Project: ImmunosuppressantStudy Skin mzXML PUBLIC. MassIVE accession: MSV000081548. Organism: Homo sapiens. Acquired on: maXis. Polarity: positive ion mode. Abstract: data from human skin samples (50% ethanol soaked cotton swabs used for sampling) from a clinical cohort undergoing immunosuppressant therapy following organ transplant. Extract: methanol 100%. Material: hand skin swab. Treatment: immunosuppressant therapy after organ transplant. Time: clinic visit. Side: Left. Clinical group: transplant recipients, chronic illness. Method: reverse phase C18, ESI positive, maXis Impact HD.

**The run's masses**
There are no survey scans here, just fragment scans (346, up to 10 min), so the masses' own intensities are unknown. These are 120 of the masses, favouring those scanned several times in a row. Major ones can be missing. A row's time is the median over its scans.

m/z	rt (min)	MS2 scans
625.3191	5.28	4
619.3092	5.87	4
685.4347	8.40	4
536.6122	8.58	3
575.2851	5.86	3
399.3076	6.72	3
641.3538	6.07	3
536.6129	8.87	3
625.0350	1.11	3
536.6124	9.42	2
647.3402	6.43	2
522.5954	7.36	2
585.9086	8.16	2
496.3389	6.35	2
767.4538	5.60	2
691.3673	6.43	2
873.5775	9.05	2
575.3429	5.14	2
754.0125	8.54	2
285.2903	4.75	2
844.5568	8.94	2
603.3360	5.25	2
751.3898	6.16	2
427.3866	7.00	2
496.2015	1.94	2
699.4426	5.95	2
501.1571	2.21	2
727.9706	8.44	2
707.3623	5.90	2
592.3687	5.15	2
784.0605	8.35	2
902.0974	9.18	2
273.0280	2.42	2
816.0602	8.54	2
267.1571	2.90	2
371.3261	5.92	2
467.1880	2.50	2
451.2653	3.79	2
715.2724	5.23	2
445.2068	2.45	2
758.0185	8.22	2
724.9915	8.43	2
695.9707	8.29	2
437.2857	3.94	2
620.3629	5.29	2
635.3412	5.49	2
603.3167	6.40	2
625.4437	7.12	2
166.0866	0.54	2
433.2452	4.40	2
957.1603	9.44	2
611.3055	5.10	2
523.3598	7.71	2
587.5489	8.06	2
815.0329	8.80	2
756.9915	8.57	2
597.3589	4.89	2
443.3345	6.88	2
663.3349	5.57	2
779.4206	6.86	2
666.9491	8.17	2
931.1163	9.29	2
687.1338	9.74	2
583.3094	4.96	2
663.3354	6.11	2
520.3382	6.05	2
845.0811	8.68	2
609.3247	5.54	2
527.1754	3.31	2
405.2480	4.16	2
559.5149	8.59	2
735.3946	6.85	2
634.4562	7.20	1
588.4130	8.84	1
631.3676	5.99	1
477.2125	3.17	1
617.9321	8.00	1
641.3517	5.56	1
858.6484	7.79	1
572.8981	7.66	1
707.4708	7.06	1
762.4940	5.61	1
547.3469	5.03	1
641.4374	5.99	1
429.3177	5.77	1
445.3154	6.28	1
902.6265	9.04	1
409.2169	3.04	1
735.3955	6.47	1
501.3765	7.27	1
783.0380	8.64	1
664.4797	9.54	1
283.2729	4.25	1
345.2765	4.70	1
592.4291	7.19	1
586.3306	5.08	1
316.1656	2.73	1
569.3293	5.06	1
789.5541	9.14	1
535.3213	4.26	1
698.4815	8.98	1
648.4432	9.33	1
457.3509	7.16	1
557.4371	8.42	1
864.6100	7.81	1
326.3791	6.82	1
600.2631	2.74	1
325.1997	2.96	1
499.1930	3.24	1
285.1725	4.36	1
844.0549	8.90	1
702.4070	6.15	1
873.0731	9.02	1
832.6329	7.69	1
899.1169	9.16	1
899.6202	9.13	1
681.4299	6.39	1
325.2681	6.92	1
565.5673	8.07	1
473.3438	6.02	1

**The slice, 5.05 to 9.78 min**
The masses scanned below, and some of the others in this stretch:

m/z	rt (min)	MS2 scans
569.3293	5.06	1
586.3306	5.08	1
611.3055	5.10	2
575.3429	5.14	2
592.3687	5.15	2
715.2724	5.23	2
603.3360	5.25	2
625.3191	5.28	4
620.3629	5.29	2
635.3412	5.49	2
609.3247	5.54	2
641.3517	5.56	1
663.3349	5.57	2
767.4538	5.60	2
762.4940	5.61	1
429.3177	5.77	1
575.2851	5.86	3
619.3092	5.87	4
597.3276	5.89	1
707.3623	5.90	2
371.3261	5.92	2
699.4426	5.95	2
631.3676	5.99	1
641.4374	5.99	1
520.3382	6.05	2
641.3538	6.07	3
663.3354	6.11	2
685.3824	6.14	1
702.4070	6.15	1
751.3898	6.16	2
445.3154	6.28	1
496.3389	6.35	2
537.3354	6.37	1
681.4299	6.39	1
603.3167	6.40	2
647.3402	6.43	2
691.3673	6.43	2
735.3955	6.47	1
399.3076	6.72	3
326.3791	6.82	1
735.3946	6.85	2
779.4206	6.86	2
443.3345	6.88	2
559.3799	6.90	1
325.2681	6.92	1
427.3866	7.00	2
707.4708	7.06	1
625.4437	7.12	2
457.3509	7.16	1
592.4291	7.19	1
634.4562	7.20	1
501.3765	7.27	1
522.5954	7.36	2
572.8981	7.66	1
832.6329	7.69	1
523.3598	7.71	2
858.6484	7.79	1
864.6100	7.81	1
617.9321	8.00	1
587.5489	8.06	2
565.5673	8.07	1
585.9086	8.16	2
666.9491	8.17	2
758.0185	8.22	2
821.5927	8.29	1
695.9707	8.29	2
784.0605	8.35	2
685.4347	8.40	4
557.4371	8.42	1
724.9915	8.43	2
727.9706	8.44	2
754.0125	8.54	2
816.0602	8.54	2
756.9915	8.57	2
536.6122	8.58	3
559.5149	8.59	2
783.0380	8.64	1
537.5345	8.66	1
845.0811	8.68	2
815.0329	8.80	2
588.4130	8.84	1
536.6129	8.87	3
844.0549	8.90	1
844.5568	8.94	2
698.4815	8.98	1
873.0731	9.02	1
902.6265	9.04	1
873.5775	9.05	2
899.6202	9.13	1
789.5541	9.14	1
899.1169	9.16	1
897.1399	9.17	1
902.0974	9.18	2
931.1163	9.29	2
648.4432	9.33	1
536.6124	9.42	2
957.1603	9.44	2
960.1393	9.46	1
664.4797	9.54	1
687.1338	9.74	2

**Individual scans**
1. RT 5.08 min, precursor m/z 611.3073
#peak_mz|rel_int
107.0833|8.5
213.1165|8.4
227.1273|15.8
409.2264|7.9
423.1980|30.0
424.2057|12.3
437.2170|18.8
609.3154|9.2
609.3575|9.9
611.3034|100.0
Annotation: Best ion formula, uncertain: C29H48NaO12+.
Peak formulas, by exact mass:
  227.1273 C12H19O4+
  423.1980 C20H32NaO8+
  424.2057 C20H33NaO8+•
  611.3034 precursor

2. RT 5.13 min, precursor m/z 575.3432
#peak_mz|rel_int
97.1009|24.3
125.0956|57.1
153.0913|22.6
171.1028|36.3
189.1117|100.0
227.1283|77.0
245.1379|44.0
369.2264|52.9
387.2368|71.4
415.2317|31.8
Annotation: Best ion formula, uncertain: C29H51O11+.
Peak formulas, by exact mass:
  97.1009 C7H13+
  125.0956 C8H13O+
  153.0913 C9H13O2+
  171.1028 C9H15O3+
  189.1117 C9H17O4+
  227.1283 C12H19O4+
  245.1379 C12H21O5+
  369.2264 C20H33O6+
  387.2368 C20H35O7+
  415.2317 C21H35O8+

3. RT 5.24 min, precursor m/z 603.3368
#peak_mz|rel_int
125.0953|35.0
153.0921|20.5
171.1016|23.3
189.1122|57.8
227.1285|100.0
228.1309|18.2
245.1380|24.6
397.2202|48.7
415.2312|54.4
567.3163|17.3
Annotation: Best ion formula, uncertain: C30H51O12+.
Peak formulas, by exact mass:
  125.0953 C8H13O+
  153.0921 C9H13O2+
  171.1016 C9H15O3+
  189.1122 C9H17O4+
  227.1285 C12H19O4+
  245.1380 C12H21O5+
  397.2202 C21H33O7+
  415.2312 C21H35O8+
  567.3163 C30H47O10+

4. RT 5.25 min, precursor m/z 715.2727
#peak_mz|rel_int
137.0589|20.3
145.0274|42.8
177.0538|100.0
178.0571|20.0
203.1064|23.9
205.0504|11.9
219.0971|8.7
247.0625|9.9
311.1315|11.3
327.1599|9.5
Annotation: Best ion formula, uncertain: C40H43O12+.
Peak formulas, by exact mass:
  137.0589 C8H9O2+
  177.0538 C10H9O3+
  203.1064 C13H15O2+
  205.0504 C11H9O4+
  327.1599 C20H23O4+

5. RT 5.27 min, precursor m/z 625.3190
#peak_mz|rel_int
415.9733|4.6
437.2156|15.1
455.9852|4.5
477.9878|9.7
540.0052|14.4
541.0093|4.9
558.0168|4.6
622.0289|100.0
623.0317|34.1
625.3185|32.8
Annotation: Best ion formula, uncertain: C30H50NaO12+. A better scan would help confirm this. Some main peaks are unassigned, so the spectrum may be mixed.

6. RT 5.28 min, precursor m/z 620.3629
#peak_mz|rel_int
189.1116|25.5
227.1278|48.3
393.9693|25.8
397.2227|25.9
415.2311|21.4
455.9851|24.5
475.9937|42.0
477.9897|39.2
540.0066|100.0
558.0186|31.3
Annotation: Ion formula C30H54NO12+; adduct and structure open. Some main peaks are unassigned, so the spectrum may be mixed.

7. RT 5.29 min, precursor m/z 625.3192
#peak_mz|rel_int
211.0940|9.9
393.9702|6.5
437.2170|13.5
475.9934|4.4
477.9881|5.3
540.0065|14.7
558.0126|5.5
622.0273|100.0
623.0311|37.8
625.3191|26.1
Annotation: Best ion formula, uncertain: C30H50NaO12+. A better scan would help confirm this. Some main peaks are unassigned, so the spectrum may be mixed.

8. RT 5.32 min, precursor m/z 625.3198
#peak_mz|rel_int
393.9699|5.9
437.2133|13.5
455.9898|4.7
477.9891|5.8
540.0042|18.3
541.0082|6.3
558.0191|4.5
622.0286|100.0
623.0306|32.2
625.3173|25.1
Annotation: Ion formula C30H50NaO12+; adduct and structure open. This ion alone may not settle the call. Some main peaks are unassigned, so the spectrum may be mixed.

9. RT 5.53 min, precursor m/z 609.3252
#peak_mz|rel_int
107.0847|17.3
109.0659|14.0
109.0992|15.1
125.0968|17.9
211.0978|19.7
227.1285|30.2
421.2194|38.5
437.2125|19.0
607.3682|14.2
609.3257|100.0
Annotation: Best ion formula, uncertain: C30H50NaO11+. This ion alone may not settle the call.
Peak formulas, by exact mass:
  107.0847 C8H11+
  125.0968 C8H13O+
  211.0978 C11H15O4+
  227.1285 C12H19O4+
  421.2194 C21H34NaO7+
  437.2125 C21H34NaO8+
  609.3257 precursor

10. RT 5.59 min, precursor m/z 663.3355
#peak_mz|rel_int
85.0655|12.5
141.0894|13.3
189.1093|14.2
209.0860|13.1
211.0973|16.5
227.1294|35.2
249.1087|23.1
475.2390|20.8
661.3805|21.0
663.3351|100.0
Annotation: Best ion formula, uncertain: C33H52NaO12+. This ion alone may not settle the call.

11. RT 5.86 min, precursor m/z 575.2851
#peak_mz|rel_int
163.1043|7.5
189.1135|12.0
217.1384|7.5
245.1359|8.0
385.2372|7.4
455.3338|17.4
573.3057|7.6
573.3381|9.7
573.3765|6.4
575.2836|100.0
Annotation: No formula scored well. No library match.

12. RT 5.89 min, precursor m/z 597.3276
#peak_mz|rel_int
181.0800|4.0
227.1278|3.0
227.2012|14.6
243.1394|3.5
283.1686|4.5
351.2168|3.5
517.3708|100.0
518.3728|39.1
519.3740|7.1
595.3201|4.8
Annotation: Best ion formula, uncertain: C26H54NaO11S+.
Peak formulas, by exact mass:
  227.2012 C14H27O2+
  517.3708 C26H54NaO8+
Ranked candidates for C26H54O11S [M+Na]+:
  CCCCCCCCCCCCOCCOCCOCCOCCOCCOCCOCCOS(=O)(=O)O: 39%
  none of these: 61%

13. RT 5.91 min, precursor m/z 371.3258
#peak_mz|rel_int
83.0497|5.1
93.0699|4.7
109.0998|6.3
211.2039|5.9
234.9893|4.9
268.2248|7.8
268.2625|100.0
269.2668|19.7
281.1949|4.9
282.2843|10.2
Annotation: Ion formula C21H43N2O3+; adduct and structure open. A better scan would help confirm this.
Peak formulas, by exact mass:
  83.0497 C5H7O+
  93.0699 C7H9+
  268.2625 C17H34NO+

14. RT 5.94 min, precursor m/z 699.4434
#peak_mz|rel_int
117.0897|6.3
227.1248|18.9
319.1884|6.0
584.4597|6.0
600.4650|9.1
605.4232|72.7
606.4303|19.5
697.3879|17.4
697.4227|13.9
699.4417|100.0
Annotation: No formula scored well. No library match.

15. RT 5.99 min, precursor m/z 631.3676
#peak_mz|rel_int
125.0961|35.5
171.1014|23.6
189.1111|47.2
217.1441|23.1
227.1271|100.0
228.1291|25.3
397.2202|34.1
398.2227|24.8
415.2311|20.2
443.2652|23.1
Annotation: No formula scored well. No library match.

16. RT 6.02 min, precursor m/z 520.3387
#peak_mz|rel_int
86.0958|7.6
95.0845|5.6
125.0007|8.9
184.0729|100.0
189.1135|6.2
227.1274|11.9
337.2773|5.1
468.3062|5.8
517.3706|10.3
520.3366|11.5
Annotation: Tentatively the lipid LPC 18:2 (C26H50NO7P, [M+H]+).
Peak formulas, by exact mass:
  86.0958 C5H12N+
  125.0007 C2H6O4P+
  184.0729 C5H15NO4P+
  227.1274 C12H19O4+
  468.3062 C22H47NO7P+
  520.3366 precursor

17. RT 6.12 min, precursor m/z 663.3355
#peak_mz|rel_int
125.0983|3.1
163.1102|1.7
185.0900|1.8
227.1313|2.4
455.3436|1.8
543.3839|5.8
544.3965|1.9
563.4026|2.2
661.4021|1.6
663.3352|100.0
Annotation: No formula scored well. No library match.

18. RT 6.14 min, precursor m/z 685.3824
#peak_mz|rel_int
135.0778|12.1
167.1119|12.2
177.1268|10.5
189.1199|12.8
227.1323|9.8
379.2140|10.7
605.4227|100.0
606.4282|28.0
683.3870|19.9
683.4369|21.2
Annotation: No formula scored well. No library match.

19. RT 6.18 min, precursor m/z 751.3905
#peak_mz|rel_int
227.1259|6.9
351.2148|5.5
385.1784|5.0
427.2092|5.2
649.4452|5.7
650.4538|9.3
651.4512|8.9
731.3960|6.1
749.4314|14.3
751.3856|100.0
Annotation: No formula scored well. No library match.

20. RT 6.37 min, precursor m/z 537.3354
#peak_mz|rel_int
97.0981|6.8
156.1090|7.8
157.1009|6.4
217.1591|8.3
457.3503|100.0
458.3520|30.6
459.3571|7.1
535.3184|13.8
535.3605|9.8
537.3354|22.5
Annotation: Best ion formula, uncertain: C29H49N2O5S+.

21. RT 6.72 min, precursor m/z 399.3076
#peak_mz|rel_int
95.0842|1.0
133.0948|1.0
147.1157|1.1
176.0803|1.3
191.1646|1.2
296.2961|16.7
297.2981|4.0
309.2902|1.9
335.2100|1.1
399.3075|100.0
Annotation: No formula scored well. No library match.

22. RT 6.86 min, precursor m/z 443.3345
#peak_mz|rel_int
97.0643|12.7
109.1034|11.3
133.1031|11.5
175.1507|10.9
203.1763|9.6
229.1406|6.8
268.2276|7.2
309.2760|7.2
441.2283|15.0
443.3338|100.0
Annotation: Best ion formula, uncertain: C23H48NaO6+. This ion alone may not settle the call.

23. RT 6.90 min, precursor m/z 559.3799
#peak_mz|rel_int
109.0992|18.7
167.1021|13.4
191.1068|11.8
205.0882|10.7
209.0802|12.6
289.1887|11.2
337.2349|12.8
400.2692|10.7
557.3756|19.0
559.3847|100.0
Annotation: Best ion formula, uncertain: C28H56NaO9+. This ion alone may not settle the call.

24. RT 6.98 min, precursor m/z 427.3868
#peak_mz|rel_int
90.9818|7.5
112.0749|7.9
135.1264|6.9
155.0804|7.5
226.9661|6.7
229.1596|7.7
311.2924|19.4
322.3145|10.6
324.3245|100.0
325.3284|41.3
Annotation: Ion C25H51N2O3+, likely [M+H]+ of C25H50N2O3; structure open. A better scan would help confirm this.
Peak formulas, by exact mass:
  112.0749 C6H10NO+
  229.1596 C16H21O+
  324.3245 C21H42NO+
Ranked candidates for C25H50N2O3 [M+H]+:
  carboxymethyl-dimethyl-[3-(octadecanoylamino)propyl]azanium, CCCCCCCCCCCCCCCCCC(=O)NCCC[N+](C)(C)CC(=O)[O-]: 36%
  CC(C)CCCCCCCCCCCCCCC(=O)NCCC[N+](C)(C)CC(=O)[O-]: 9%
  none of these: 55%

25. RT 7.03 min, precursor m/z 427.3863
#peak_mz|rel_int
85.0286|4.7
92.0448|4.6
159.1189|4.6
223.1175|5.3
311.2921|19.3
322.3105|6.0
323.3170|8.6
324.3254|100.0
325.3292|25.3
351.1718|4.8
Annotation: Best ion formula, uncertain: C25H51N2O3+. A better scan would help confirm this.
Peak formulas, by exact mass:
  85.0286 C4H5O2+
  322.3105 C21H40NO+
  324.3254 C21H42NO+
Ranked candidates for C25H50N2O3 [M+H]+:
  carboxymethyl-dimethyl-[3-(octadecanoylamino)propyl]azanium, CCCCCCCCCCCCCCCCCC(=O)NCCC[N+](C)(C)CC(=O)[O-]: 31%
  CC(C)CCCCCCCCCCCCCCC(=O)NCCC[N+](C)(C)CC(=O)[O-]: 8%
  none of these: 61%

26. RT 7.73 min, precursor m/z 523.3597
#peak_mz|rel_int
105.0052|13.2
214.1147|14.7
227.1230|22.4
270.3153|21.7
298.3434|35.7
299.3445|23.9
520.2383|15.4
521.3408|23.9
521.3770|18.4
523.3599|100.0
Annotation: Ion formula C28H52NaO7+; adduct and structure open. A better scan would help confirm this.

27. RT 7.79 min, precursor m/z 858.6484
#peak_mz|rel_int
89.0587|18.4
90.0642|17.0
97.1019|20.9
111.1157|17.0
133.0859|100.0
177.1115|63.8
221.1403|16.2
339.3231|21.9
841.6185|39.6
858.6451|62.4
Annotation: Precursor loses NH3 to 841.6185. Fragments with one fitting formula: 97.1019 C7H13+. No formula scored well. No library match.

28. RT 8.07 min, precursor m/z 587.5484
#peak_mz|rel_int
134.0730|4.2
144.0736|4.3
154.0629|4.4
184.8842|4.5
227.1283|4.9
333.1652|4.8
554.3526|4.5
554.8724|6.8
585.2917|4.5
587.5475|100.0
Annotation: Best ion formula, uncertain: C36H72N2NaO2+. This ion alone may not settle the call.

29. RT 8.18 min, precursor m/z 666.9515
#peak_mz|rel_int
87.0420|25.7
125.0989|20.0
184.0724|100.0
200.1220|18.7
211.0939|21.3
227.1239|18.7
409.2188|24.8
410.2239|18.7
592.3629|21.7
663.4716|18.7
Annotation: No formula scored well. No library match.

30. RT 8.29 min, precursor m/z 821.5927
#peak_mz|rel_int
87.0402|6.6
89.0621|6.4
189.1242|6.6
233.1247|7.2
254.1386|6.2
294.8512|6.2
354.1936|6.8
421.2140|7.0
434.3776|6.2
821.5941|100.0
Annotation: Best ion formula, uncertain: C42H86NaO13+. This ion alone may not settle the call.

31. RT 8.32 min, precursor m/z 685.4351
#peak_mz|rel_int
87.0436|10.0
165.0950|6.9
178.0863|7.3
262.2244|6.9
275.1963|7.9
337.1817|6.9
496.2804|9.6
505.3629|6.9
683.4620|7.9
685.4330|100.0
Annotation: Ion formula C42H63NaO4P+; adduct and structure open. This ion alone may not settle the call.

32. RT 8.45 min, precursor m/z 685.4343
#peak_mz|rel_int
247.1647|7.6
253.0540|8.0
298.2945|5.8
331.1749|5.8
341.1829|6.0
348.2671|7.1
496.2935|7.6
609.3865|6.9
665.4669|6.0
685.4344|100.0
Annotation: Ion formula C42H63NaO4P+; adduct and structure open. This ion alone may not settle the call.

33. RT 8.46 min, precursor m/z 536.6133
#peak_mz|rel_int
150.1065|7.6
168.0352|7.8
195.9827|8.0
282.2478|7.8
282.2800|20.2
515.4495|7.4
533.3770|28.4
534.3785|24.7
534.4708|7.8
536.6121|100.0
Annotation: Best ion formula, uncertain: C37H78N+. A better scan would help confirm this.

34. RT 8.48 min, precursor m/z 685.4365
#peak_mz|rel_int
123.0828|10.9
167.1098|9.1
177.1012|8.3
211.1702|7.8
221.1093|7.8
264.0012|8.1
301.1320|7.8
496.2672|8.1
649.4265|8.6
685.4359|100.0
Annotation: Best ion formula, uncertain: C42H63NaO4P+. This ion alone may not settle the call.

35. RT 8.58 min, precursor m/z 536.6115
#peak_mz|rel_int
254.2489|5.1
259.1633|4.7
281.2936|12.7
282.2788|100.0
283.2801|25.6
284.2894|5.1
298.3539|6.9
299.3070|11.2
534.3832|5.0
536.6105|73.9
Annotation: Best ion formula, uncertain: C37H78N+. Some main peaks are unassigned, so the spectrum may be mixed.

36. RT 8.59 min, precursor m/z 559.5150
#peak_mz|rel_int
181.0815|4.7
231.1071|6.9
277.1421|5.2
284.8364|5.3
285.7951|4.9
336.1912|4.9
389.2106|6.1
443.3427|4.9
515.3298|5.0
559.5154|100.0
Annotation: Best ion formula, uncertain: C34H68N2NaO2+. This ion alone may not settle the call.

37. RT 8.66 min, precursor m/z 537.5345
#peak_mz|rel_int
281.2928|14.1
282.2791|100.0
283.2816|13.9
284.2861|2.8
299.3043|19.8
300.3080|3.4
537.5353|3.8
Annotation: Tentatively N-[2-(hexadecanoylamino)ethyl]hexadecanamide, CCCCCCCCCCCCCCCC(=O)NCCNC(=O)CCCCCCCCCCCCCCC or a related isomer (C34H68N2O2, [M+H]+).
Peak formulas, by exact mass:
  282.2791 C18H36NO+
  299.3043 C18H39N2O+
  537.5353 precursor

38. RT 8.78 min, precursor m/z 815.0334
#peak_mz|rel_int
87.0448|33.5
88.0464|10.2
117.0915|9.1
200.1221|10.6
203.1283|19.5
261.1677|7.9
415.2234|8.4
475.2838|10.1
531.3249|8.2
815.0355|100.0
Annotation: Fragments with one fitting formula: 117.0915 C6H13O2+, 87.0448 C4H7O2+. No formula scored well. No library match.

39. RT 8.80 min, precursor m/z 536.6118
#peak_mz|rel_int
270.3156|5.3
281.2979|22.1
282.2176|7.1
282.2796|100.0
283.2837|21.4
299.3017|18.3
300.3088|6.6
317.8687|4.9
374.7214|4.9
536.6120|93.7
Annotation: Best ion formula, uncertain: C37H78N+. Some main peaks are unassigned, so the spectrum may be mixed.

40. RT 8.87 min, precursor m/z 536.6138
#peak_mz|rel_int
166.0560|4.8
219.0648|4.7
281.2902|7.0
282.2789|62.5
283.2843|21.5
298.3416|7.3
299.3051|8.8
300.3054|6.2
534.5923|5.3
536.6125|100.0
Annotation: Ion formula C37H78N+; adduct and structure open. A better scan would help confirm this.

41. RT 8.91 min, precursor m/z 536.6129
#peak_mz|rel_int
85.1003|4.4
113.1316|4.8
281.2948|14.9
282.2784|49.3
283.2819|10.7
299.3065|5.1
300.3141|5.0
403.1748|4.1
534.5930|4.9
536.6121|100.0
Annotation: Best ion formula, uncertain: C37H78N+.

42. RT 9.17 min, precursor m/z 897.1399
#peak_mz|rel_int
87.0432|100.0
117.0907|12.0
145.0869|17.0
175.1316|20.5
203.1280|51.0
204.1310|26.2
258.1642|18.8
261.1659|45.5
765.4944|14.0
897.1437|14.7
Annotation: Fragments with one fitting formula: 145.0869 C7H13O3+, 87.0432 C4H7O2+. No formula scored well. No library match.

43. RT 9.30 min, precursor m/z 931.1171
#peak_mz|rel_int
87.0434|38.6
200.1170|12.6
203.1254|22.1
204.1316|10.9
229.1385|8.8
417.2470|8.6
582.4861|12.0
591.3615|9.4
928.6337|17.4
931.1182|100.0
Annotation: Fragments with one fitting formula: 87.0434 C4H7O2+. No formula scored well. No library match.

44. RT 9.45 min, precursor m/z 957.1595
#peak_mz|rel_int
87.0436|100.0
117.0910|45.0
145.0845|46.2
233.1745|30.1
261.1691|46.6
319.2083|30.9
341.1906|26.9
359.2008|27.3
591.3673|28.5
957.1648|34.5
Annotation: Fragments with one fitting formula: 87.0436 C4H7O2+. No formula scored well. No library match.

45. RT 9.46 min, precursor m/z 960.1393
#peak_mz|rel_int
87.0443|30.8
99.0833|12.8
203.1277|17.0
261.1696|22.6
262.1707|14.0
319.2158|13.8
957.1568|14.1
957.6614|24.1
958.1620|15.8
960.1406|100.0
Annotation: Fragments with one fitting formula: 87.0443 C4H7O2+. No formula scored well. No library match.

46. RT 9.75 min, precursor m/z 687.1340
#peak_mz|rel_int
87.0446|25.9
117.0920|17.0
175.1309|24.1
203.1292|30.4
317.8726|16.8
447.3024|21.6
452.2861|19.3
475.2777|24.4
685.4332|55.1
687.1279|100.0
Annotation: Fragments with one fitting formula: 117.0920 C6H13O2+, 87.0446 C4H7O2+. No formula scored well. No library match.

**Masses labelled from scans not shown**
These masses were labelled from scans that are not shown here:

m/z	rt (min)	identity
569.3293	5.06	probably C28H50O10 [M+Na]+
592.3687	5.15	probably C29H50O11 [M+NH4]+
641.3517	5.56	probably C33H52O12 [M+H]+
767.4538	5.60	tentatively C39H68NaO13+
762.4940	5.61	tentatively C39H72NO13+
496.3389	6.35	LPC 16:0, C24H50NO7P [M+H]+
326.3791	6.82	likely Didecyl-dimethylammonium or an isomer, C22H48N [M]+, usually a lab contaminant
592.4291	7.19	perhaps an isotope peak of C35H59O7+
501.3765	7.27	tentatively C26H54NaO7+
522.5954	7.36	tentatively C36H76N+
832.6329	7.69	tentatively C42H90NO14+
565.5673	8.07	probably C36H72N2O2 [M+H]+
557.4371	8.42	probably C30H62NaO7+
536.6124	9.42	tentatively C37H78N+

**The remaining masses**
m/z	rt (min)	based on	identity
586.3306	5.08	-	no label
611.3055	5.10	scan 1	tentatively C29H48NaO12+
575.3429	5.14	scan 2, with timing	probably [M+H]+ of the molecule that gives 592.3687 (C29H50O11)
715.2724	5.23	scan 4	tentatively C40H43O12+
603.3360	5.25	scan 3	tentatively C30H51O12+
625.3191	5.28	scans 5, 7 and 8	tentatively C30H50NaO12+ (the spectrum may be mixed)
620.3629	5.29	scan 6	probably C30H54NO12+ (the spectrum may be mixed)
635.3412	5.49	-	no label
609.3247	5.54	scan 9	tentatively C30H50NaO11+
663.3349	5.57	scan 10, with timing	probably [M+Na]+ of the molecule that gives 641.3517 (C33H52O12)
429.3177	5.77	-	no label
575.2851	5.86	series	likely an ethoxylated polymer, in a series 44.026 Da apart in neutral mass
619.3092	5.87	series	likely an ethoxylated polymer, in a series 44.026 Da apart in neutral mass
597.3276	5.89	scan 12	tentatively C26H54NaO11S+
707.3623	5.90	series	likely an ethoxylated polymer, in a series 44.026 Da apart in neutral mass
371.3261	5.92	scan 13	probably C21H43N2O3+
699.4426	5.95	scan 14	no label
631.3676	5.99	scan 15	no label
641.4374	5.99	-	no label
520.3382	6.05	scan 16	tentatively LPC 18:2, C26H50NO7P [M+H]+
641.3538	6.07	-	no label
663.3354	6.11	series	likely an ethoxylated polymer, in a series 44.026 Da apart in neutral mass
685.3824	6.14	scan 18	no label
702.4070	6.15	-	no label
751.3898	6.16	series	likely an ethoxylated polymer, in a series 44.026 Da apart in neutral mass
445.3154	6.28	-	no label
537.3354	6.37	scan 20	tentatively C29H49N2O5S+
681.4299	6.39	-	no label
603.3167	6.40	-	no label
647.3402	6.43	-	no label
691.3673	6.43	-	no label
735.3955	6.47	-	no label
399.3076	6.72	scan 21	no label
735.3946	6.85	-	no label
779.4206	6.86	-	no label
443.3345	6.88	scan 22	tentatively C23H48NaO6+
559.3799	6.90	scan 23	tentatively C28H56NaO9+
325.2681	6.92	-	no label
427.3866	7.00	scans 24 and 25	probably C25H50N2O3 [M+H]+
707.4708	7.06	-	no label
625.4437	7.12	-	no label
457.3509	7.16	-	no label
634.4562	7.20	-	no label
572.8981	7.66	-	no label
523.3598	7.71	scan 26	probably C28H52NaO7+
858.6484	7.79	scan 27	no label
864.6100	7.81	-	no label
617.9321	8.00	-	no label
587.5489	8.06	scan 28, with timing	probably [M+Na]+ of the molecule that gives 565.5673 (C36H72N2O2)
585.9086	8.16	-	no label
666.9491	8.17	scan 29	no label
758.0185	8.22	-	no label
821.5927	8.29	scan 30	tentatively C42H86NaO13+
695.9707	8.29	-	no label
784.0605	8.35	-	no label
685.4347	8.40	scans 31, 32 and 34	probably C42H63NaO4P+
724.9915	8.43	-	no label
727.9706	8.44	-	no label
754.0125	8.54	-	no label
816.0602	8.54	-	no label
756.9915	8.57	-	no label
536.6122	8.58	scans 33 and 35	tentatively C37H78N+
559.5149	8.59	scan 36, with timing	probably [M+Na]+ of the molecule that gives 537.5345 (tentatively N-[2-(hexadecanoylamino)ethyl]hexadecanamide or an isomer), usually a lab contaminant
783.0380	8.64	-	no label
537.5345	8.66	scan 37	tentatively N-[2-(hexadecanoylamino)ethyl]hexadecanamide or an isomer, C34H68N2O2 [M+H]+, usually a lab contaminant
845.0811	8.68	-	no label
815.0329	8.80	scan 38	no label
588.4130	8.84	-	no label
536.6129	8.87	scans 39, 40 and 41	tentatively C37H78N+ (the spectrum may be mixed)
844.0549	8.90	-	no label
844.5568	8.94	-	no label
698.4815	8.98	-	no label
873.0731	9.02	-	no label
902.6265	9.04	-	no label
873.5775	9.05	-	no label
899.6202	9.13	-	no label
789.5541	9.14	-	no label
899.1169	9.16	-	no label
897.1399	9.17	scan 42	no label
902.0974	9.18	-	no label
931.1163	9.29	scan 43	no label
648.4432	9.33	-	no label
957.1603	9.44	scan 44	no label
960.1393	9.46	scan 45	no label
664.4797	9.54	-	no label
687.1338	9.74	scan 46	no label

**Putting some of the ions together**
- At 5.15 min, 2 masses probably come from one molecule, C29H50O11: 592.3687 [M+NH4]+ and 575.3429 [M+H]+.
- At 5.56 min, 2 masses probably come from one molecule, C33H52O12: 641.3517 [M+H]+ and 663.3349 [M+Na]+.
- At 8.07 min, 2 masses probably come from one molecule, C36H72N2O2: 565.5673 [M+H]+ and 587.5489 [M+Na]+.
- At 8.66 min, 2 masses probably come from one molecule, tentatively N-[2-(hexadecanoylamino)ethyl]hexadecanamide or an isomer (C34H68N2O2), usually a lab contaminant: 537.5345 [M+H]+ and 559.5149 [M+Na]+.